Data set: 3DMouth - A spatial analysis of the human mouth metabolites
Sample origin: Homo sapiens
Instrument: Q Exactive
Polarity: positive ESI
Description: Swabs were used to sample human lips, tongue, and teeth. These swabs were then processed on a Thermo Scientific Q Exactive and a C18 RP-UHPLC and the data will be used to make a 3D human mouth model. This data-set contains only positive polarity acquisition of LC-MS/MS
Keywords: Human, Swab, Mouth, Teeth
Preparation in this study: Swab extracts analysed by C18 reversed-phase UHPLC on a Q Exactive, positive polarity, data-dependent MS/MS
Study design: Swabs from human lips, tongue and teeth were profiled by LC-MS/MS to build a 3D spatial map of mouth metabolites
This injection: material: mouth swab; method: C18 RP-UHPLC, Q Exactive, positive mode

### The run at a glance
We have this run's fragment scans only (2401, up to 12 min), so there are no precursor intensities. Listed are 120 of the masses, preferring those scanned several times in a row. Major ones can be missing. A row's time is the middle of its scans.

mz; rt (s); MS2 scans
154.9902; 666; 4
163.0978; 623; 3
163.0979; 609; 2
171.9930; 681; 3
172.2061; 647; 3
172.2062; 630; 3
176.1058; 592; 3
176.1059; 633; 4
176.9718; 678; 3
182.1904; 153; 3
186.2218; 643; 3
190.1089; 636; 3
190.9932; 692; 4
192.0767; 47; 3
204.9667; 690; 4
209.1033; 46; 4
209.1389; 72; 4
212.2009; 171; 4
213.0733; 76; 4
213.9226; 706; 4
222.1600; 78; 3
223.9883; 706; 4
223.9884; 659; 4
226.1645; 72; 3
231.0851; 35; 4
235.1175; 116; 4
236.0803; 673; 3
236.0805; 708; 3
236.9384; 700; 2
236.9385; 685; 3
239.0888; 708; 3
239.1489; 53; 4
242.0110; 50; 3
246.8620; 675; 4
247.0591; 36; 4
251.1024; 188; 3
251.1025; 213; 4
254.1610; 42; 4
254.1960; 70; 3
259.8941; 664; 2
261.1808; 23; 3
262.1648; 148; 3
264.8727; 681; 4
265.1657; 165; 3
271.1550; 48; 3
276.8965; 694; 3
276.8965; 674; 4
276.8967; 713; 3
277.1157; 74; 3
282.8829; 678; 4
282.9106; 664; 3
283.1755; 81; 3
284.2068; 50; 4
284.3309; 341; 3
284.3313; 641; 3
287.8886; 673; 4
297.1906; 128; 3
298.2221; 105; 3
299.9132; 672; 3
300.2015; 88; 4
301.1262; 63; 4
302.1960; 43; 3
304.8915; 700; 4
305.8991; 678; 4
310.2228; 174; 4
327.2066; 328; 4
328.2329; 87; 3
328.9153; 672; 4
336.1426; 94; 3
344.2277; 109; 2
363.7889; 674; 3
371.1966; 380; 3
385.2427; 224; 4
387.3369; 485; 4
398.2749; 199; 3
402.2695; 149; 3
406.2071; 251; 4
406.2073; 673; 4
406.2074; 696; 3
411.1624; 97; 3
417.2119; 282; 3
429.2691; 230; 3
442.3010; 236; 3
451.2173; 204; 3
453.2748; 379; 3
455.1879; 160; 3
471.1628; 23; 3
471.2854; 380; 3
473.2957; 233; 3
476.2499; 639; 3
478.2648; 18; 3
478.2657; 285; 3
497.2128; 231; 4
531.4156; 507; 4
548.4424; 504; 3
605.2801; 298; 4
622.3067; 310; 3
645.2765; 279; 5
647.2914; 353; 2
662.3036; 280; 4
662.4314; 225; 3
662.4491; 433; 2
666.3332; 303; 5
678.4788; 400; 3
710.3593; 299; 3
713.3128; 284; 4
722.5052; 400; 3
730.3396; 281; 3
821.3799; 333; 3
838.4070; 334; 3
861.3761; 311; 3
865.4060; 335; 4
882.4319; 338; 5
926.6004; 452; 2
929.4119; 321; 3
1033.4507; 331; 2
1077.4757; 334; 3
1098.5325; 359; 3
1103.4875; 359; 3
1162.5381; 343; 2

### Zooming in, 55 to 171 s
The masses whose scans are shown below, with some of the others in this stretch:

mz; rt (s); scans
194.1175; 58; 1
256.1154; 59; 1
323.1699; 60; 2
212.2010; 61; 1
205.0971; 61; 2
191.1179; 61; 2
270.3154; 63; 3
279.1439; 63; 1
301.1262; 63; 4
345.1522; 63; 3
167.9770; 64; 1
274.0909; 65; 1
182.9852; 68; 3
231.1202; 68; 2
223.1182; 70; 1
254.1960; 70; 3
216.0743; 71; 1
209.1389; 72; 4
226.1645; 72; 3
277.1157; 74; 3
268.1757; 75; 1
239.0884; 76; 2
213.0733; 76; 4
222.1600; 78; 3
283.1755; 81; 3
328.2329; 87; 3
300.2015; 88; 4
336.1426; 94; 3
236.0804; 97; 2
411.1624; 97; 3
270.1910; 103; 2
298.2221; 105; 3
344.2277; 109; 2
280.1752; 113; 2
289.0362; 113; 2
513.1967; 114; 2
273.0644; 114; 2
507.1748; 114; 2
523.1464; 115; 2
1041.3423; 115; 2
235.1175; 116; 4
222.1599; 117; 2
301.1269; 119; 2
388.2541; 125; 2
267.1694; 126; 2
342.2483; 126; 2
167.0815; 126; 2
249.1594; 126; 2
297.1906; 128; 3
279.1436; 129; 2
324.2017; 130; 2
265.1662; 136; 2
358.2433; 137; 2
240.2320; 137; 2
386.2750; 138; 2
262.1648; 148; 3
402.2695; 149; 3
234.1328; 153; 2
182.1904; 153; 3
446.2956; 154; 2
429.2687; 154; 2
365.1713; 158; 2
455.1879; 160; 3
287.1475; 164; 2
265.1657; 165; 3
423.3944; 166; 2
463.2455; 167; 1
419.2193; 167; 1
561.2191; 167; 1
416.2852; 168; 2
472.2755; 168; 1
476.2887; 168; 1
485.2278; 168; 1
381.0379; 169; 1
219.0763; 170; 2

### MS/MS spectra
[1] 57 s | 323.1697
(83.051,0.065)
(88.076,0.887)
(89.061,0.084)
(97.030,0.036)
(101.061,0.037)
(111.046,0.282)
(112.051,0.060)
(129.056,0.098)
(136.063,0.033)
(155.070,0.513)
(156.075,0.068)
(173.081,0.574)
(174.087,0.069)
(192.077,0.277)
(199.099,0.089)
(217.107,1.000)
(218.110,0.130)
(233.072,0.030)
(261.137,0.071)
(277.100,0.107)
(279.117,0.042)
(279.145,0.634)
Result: Ion formula probably C14H27O8+.
Annotated peaks: 83.051 C5H7O+ | 129.056 C6H9O3+ | 217.107 C10H17O5+ | 279.145 C12H23O7+

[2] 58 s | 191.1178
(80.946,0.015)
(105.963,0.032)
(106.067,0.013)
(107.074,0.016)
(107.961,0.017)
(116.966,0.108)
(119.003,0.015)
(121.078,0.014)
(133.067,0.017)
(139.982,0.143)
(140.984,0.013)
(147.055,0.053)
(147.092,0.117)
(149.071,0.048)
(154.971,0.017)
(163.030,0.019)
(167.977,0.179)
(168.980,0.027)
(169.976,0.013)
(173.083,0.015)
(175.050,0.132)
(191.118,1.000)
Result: Ion formula probably C11H15N2O+. This scan alone may not settle the call.

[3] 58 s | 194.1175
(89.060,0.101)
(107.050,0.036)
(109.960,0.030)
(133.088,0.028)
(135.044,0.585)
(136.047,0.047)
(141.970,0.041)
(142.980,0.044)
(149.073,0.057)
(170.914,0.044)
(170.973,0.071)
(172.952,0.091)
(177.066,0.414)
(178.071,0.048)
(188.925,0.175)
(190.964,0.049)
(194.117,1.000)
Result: The ion is C11H16NO2+.

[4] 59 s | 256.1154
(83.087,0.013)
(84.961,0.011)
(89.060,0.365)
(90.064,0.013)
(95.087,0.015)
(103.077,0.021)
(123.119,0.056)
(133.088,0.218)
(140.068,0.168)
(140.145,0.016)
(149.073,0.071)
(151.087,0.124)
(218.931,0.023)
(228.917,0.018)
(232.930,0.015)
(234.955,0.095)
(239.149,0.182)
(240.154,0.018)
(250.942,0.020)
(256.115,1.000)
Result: Likely formula C10H19NO5 ([M+Na]+, ion C10H19NNaO5+). This scan alone may not settle the call.
Annotated peaks: 89.060 C4H9O2+ | 95.087 C7H11+ | 140.068 C5H11NNaO2+ | 256.115 C10H19NNaO5+ (precursor)

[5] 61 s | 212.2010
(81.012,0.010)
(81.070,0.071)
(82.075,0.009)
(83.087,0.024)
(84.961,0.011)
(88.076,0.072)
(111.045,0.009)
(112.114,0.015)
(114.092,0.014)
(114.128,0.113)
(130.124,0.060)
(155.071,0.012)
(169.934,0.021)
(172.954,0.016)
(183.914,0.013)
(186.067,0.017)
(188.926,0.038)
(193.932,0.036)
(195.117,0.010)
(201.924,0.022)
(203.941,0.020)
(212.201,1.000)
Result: Likely formula C13H25NO ([M+H]+, ion C13H26NO+). This scan alone may not settle the call.
Annotated peaks: 81.070 C6H9+ | 83.087 C6H11+ | 88.076 C4H10NO+ | 112.114 C7H14N+ | 114.092 C6H12NO+ | 114.128 C7H16N+ | 212.201 C13H26NO+ (precursor)

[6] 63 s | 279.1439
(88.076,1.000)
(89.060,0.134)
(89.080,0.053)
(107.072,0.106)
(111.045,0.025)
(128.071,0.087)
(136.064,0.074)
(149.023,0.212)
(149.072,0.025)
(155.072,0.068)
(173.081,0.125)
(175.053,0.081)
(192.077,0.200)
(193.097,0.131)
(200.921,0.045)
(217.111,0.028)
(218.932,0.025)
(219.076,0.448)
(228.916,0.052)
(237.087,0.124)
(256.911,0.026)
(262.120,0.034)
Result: Likely formula C13H18N4O3 ([M+H]+, ion C13H19N4O3+).
Annotated peaks: 88.076 C4H10NO+ | 128.071 C6H10NO2+ | 149.023 C8H5O3+ | 192.077 C9H10N3O2+ | 193.097 C10H13N2O2+ | 219.076 C11H11N2O3+

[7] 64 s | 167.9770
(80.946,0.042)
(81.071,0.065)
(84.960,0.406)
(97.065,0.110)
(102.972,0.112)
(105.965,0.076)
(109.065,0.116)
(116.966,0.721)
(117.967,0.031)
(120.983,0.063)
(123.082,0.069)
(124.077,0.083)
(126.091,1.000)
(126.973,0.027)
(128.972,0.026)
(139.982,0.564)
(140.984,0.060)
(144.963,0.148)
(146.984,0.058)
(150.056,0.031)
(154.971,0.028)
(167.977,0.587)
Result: Reads as inorganic or metal-containing ion.

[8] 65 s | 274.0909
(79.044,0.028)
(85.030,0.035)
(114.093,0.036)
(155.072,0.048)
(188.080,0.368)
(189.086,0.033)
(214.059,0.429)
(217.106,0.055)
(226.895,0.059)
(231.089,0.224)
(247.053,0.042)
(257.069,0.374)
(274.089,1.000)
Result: Likely formula C10H13N5O3 ([M+Na]+, ion C10H13N5NaO3+). This ion alone may not settle the call.
Annotated peaks: 85.030 C4H5O2+ | 114.093 C6H12NO+ | 214.059 C9H9N3NaO2+ | 274.089 C10H13N5NaO3+ (precursor)

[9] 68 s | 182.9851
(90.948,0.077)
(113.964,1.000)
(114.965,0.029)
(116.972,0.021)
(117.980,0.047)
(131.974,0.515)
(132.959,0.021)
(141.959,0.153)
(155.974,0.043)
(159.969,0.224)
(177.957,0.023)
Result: Reads as inorganic or metal-containing ion.

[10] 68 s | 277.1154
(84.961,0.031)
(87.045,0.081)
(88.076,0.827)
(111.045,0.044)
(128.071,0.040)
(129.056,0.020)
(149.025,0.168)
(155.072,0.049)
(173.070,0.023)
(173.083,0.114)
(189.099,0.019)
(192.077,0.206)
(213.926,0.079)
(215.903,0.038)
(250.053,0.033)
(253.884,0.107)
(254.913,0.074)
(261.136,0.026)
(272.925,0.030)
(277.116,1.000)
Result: By mass alone: 111.045 C6H7O2+, 88.076 C4H10NO+, 87.045 C4H7O2+. Formula: undetermined. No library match.

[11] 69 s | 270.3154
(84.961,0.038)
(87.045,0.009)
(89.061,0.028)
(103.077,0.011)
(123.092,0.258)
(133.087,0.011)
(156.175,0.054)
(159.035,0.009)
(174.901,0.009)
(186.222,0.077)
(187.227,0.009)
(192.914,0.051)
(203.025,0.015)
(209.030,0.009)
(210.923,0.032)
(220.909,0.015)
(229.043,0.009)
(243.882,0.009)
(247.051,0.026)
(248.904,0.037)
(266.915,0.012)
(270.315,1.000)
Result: The ion is C18H40N+. This scan alone may not settle the call.

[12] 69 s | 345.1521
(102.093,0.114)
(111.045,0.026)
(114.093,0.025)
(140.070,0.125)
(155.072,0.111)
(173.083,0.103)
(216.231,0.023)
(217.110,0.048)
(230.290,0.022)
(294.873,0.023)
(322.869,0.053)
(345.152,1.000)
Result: Ion formula probably C14H26NaO8+. This ion alone may not settle the call.

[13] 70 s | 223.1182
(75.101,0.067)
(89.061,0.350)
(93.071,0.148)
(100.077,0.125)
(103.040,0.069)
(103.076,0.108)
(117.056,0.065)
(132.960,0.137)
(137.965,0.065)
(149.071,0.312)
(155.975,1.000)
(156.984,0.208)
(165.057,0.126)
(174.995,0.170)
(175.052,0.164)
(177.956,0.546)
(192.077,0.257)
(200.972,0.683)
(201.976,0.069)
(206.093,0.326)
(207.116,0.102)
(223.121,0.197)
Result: The ion is C9H19O6+. This scan alone may not settle the call. Some main peaks are unassigned, so the spectrum may be mixed.

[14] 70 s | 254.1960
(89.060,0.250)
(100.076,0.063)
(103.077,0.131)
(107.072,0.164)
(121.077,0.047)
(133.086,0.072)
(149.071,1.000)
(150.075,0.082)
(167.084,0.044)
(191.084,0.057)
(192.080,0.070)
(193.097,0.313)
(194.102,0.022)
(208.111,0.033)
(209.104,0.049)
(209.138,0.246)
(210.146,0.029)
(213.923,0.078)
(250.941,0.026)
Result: Ion formula probably C11H28NO5+. This scan alone may not settle the call. Some main peaks are unassigned, so the spectrum may be mixed.

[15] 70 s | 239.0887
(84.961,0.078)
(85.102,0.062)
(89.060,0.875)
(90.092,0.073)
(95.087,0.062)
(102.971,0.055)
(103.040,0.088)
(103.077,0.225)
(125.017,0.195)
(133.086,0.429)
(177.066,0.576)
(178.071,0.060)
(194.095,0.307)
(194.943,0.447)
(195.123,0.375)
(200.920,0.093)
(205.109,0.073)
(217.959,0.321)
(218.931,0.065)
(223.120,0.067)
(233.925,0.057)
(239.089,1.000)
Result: The ion is C10H16NaO5+. This ion alone may not settle the call.

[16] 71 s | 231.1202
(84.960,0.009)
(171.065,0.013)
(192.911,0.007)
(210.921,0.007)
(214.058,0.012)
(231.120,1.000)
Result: Ion formula probably C9H20NaO5+. This scan alone may not settle the call.

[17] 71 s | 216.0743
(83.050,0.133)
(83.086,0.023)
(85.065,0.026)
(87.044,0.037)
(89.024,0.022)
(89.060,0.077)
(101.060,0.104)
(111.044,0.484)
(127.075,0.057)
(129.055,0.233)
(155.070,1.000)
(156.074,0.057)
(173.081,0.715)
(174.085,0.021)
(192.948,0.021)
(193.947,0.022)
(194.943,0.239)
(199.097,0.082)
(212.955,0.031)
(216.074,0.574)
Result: Ion formula probably C9H11N3NaO2+. This ion alone may not settle the call.

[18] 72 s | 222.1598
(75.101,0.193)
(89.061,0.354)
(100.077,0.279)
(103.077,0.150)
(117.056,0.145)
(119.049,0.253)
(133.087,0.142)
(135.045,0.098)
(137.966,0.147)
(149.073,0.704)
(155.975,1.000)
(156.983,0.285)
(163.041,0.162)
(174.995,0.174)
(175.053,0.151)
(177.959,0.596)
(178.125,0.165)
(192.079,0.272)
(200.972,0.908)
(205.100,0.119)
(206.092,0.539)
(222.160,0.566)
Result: Likely formula C12H19N3O ([M+H]+, ion C12H20N3O+). Some main peaks are unassigned, so the spectrum may be mixed.

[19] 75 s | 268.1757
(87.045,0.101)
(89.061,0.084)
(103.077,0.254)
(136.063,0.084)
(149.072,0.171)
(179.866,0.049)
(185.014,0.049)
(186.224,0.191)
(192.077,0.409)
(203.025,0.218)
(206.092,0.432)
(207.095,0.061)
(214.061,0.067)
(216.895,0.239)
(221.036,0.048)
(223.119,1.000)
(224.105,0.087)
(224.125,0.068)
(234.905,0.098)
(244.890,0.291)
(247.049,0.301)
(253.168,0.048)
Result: Ion formula probably C11H26NO6+. Some main peaks are unassigned, so the spectrum may be mixed.

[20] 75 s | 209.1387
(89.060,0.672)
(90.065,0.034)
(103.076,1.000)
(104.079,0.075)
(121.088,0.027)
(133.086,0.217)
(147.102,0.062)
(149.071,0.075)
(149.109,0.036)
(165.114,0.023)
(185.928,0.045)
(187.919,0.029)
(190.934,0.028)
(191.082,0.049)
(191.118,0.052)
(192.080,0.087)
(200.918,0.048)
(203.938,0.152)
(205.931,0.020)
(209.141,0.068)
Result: Likely COCCOCCOCCOCCO (C9H20O5, [M+H]+).
Possible structures for C9H20O5 [M+H]+ (probability): COCCOCCOCCOCCO, p=74% | other, p=26%
Annotated peaks: 89.060 C4H9O2+ | 103.076 C5H11O2+ (piece *CCOCCOC) | 147.102 C7H15O3+ (piece *CCOCCOCCOC)

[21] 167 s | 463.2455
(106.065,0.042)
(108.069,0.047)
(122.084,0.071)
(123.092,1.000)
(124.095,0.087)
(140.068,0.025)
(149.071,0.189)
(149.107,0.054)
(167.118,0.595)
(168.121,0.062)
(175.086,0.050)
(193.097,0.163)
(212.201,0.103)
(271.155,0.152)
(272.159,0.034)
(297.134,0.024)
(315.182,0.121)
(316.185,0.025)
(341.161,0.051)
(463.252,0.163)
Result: Likely formula C25H30N6O3 ([M+H]+, ion C25H31N6O3+). Likely class: Benzene and substituted derivatives.
Annotated peaks: 106.065 C7H8N+ | 123.092 C7H11N2+ | 149.071 C8H9N2O+ | 149.107 C9H13N2+ | 167.118 C9H15N2O+ | 175.086 C10H11N2O+ | 193.097 C10H13N2O2+ | 271.155 C15H19N4O+ | 315.182 C17H23N4O2+ | 341.161 C18H21N4O3+

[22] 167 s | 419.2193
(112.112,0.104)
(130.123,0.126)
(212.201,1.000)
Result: The ion is C23H27N6O2+. This scan alone may not settle the call.

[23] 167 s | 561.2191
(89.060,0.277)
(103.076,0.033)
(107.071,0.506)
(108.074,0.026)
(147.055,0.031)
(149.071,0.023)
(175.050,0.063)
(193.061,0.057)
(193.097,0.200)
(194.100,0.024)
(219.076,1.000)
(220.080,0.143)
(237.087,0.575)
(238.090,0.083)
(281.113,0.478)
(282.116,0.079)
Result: By mass alone: 107.071 C4H11O3+, 89.060 C4H9O2+. Often a marker: 89.060 (polyethylene glycol unit); isomers are possible. Formula: undetermined. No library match.

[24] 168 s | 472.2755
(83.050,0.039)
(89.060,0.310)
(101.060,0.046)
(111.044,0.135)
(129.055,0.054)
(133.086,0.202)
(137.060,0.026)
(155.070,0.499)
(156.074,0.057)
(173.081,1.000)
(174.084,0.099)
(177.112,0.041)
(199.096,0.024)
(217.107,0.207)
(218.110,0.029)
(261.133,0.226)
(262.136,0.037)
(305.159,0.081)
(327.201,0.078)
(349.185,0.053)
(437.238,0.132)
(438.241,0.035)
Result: Tentatively O=C(O)CCCCC(=O)OCCOCCOCCOCCOCCOCCOCCO or a related isomer (C20H38O11, [M+NH4]+).
Possible structures for C20H38O11 [M+NH4]+ (probability): O=C(O)CCCCC(=O)OCCOCCOCCOCCOCCOCCOCCO, p=42% | other, p=58%
Annotated peaks: 89.060 C4H9O2+ | 101.060 C5H9O2+ | 111.044 C6H7O2+ | 129.055 C6H9O3+ | 177.112 C8H17O4+ | 217.107 C10H17O5+ | 327.201 C14H31O8+ | 437.238 C20H37O10+

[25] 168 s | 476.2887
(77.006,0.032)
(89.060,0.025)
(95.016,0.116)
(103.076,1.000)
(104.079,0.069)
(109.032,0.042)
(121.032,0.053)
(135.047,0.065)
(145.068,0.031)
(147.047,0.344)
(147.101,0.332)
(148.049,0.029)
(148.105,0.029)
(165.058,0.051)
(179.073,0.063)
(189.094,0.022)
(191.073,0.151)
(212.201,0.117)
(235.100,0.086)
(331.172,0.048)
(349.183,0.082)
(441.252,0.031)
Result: Ion formula probably C20H46NO9S+.
Annotated peaks: 95.016 C2H7O2S+ | 103.076 C5H11O2+ | 109.032 C3H9O2S+ | 121.032 C4H9O2S+ | 135.047 C5H11O2S+ | 147.047 C6H11O2S+ | 147.101 C7H15O3+ | 179.073 C7H15O3S+ | 191.073 C8H15O3S+ | 212.201 C13H26NO+ | 235.100 C10H19O4S+

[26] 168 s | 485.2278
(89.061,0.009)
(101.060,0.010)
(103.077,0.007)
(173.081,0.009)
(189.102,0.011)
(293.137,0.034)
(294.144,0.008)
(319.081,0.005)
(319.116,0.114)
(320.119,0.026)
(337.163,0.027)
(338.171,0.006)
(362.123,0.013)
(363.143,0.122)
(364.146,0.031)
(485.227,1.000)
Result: Appears at about the same time as scan 21, and the two masses fit one molecule, C25H30N6O3, as [M+H]+ there and [M+Na]+ here. So this ion is probably C25H30N6NaO3+.
Annotated peaks: 101.060 C5H9O2+ | 103.077 C5H11O2+ | 189.102 C11H13N2O+ | 319.116 C16H16N4NaO2+ | 337.163 C17H22N4NaO2+ | 363.143 C18H20N4NaO3+ | 485.227 C25H30N6NaO3+ (precursor)

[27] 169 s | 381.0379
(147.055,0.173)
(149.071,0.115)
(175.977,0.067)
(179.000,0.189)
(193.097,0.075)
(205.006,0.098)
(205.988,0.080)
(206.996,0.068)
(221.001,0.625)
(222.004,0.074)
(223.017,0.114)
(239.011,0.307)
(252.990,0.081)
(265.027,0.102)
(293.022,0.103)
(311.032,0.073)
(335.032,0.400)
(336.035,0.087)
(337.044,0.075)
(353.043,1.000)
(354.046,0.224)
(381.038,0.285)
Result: Reads as metal adduct ion.

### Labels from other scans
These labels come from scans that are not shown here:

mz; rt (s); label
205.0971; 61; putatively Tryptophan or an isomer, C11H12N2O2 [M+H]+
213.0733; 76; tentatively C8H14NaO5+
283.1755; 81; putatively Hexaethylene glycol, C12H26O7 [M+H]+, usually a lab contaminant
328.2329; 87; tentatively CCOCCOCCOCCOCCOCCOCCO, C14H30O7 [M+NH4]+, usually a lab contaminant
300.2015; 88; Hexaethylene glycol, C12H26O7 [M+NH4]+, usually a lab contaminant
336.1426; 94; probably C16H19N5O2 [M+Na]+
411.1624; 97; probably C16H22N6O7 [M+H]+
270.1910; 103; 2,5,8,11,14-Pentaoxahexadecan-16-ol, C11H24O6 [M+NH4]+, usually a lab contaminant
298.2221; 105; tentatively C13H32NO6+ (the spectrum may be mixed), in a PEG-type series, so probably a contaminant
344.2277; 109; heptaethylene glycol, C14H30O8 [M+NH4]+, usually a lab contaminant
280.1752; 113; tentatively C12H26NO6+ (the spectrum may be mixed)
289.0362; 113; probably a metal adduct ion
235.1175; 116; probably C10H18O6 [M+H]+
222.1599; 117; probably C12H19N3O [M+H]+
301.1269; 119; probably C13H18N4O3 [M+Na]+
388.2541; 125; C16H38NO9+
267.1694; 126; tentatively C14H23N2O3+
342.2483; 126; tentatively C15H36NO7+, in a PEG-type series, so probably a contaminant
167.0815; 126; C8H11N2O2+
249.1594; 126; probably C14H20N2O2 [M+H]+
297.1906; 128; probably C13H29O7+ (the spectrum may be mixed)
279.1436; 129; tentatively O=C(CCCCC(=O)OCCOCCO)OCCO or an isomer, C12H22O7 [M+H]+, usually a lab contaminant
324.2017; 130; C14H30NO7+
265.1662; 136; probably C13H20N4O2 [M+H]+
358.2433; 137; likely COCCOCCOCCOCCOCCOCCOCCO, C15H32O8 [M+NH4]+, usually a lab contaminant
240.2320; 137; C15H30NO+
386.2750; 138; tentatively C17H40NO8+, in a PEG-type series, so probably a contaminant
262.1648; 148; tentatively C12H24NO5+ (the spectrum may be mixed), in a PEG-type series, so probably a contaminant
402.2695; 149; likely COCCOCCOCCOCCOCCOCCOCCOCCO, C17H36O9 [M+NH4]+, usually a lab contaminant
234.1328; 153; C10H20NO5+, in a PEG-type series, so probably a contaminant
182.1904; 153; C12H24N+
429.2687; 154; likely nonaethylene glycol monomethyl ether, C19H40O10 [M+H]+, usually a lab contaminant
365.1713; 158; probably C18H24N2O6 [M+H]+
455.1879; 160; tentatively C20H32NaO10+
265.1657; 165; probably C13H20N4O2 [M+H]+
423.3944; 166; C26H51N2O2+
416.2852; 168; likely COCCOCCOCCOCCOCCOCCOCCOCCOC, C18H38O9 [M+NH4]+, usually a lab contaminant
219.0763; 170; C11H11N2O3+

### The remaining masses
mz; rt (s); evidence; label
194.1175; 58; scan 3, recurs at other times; probably C11H16NO2+ (perhaps background, or a peak's tail)
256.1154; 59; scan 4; probably C10H19NO5 [M+Na]+
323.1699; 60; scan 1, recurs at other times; tentatively C14H27O8+ (perhaps background, or a peak's tail)
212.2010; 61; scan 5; probably C13H25NO [M+H]+
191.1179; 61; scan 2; tentatively C11H15N2O+
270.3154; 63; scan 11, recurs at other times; probably C18H40N+ (perhaps background, or a peak's tail)
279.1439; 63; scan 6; probably C13H18N4O3 [M+H]+
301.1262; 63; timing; probably [M+Na]+ of the molecule that gives 279.1439 (C13H18N4O3)
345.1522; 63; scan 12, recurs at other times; tentatively C14H26NaO8+ (perhaps background, or a peak's tail)
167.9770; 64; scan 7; probably an inorganic or metal-containing ion
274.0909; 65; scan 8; probably C10H13N5O3 [M+Na]+
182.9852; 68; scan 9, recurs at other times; probably an inorganic or metal-containing ion (perhaps background, or a peak's tail)
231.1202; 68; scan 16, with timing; probably [M+Na]+ of the molecule that gives 209.1389 (likely COCCOCCOCCOCCO), usually a lab contaminant
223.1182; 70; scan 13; probably C9H19O6+ (the spectrum may be mixed)
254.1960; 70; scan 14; tentatively C11H28NO5+ (the spectrum may be mixed)
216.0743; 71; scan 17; tentatively C9H11N3NaO2+
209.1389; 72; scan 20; likely COCCOCCOCCOCCO, C9H20O5 [M+H]+, usually a lab contaminant
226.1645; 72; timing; probably [M+NH4]+ of the molecule that gives 209.1389 (likely COCCOCCOCCOCCO), usually a lab contaminant
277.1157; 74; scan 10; unassigned
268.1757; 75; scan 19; tentatively C11H26NO6+ (the spectrum may be mixed)
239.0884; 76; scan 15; probably C10H16NaO5+
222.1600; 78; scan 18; probably C12H19N3O [M+H]+ (the spectrum may be mixed)
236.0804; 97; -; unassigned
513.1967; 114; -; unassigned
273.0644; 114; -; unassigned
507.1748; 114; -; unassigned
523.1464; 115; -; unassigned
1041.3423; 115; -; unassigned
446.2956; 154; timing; probably [M+NH4]+ of the molecule that gives 429.2687 (likely nonaethylene glycol monomethyl ether), usually a lab contaminant
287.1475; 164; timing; probably [M+Na]+ of the molecule that gives 265.1657 (C13H20N4O2)
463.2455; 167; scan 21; probably C25H30N6O3 [M+H]+
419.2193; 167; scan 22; probably C23H27N6O2+
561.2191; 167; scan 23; unassigned
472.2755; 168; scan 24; tentatively O=C(O)CCCCC(=O)OCCOCCOCCOCCOCCOCCOCCO or an isomer, C20H38O11 [M+NH4]+, usually a lab contaminant
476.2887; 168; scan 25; tentatively C20H46NO9S+
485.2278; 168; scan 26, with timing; probably [M+Na]+ of the molecule that gives 463.2455 (C25H30N6O3)
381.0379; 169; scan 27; probably a metal adduct ion

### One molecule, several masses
- At 63 s, 2 masses probably come from one molecule, C13H18N4O3: 279.1439 [M+H]+ and 301.1262 [M+Na]+.
- At 72 s, 3 masses probably come from one molecule, likely COCCOCCOCCOCCO (C9H20O5), usually a lab contaminant: 209.1389 [M+H]+, 231.1202 [M+Na]+ and 226.1645 [M+NH4]+.
- At 154 s, 2 masses probably come from one molecule, likely nonaethylene glycol monomethyl ether (C19H40O10), usually a lab contaminant: 429.2687 [M+H]+ and 446.2956 [M+NH4]+.
- At 165 s, 2 masses probably come from one molecule, C13H20N4O2: 265.1657 [M+H]+ and 287.1475 [M+Na]+.
- At 167 s, 2 masses probably come from one molecule, C25H30N6O3: 463.2455 [M+H]+ and 485.2278 [M+Na]+.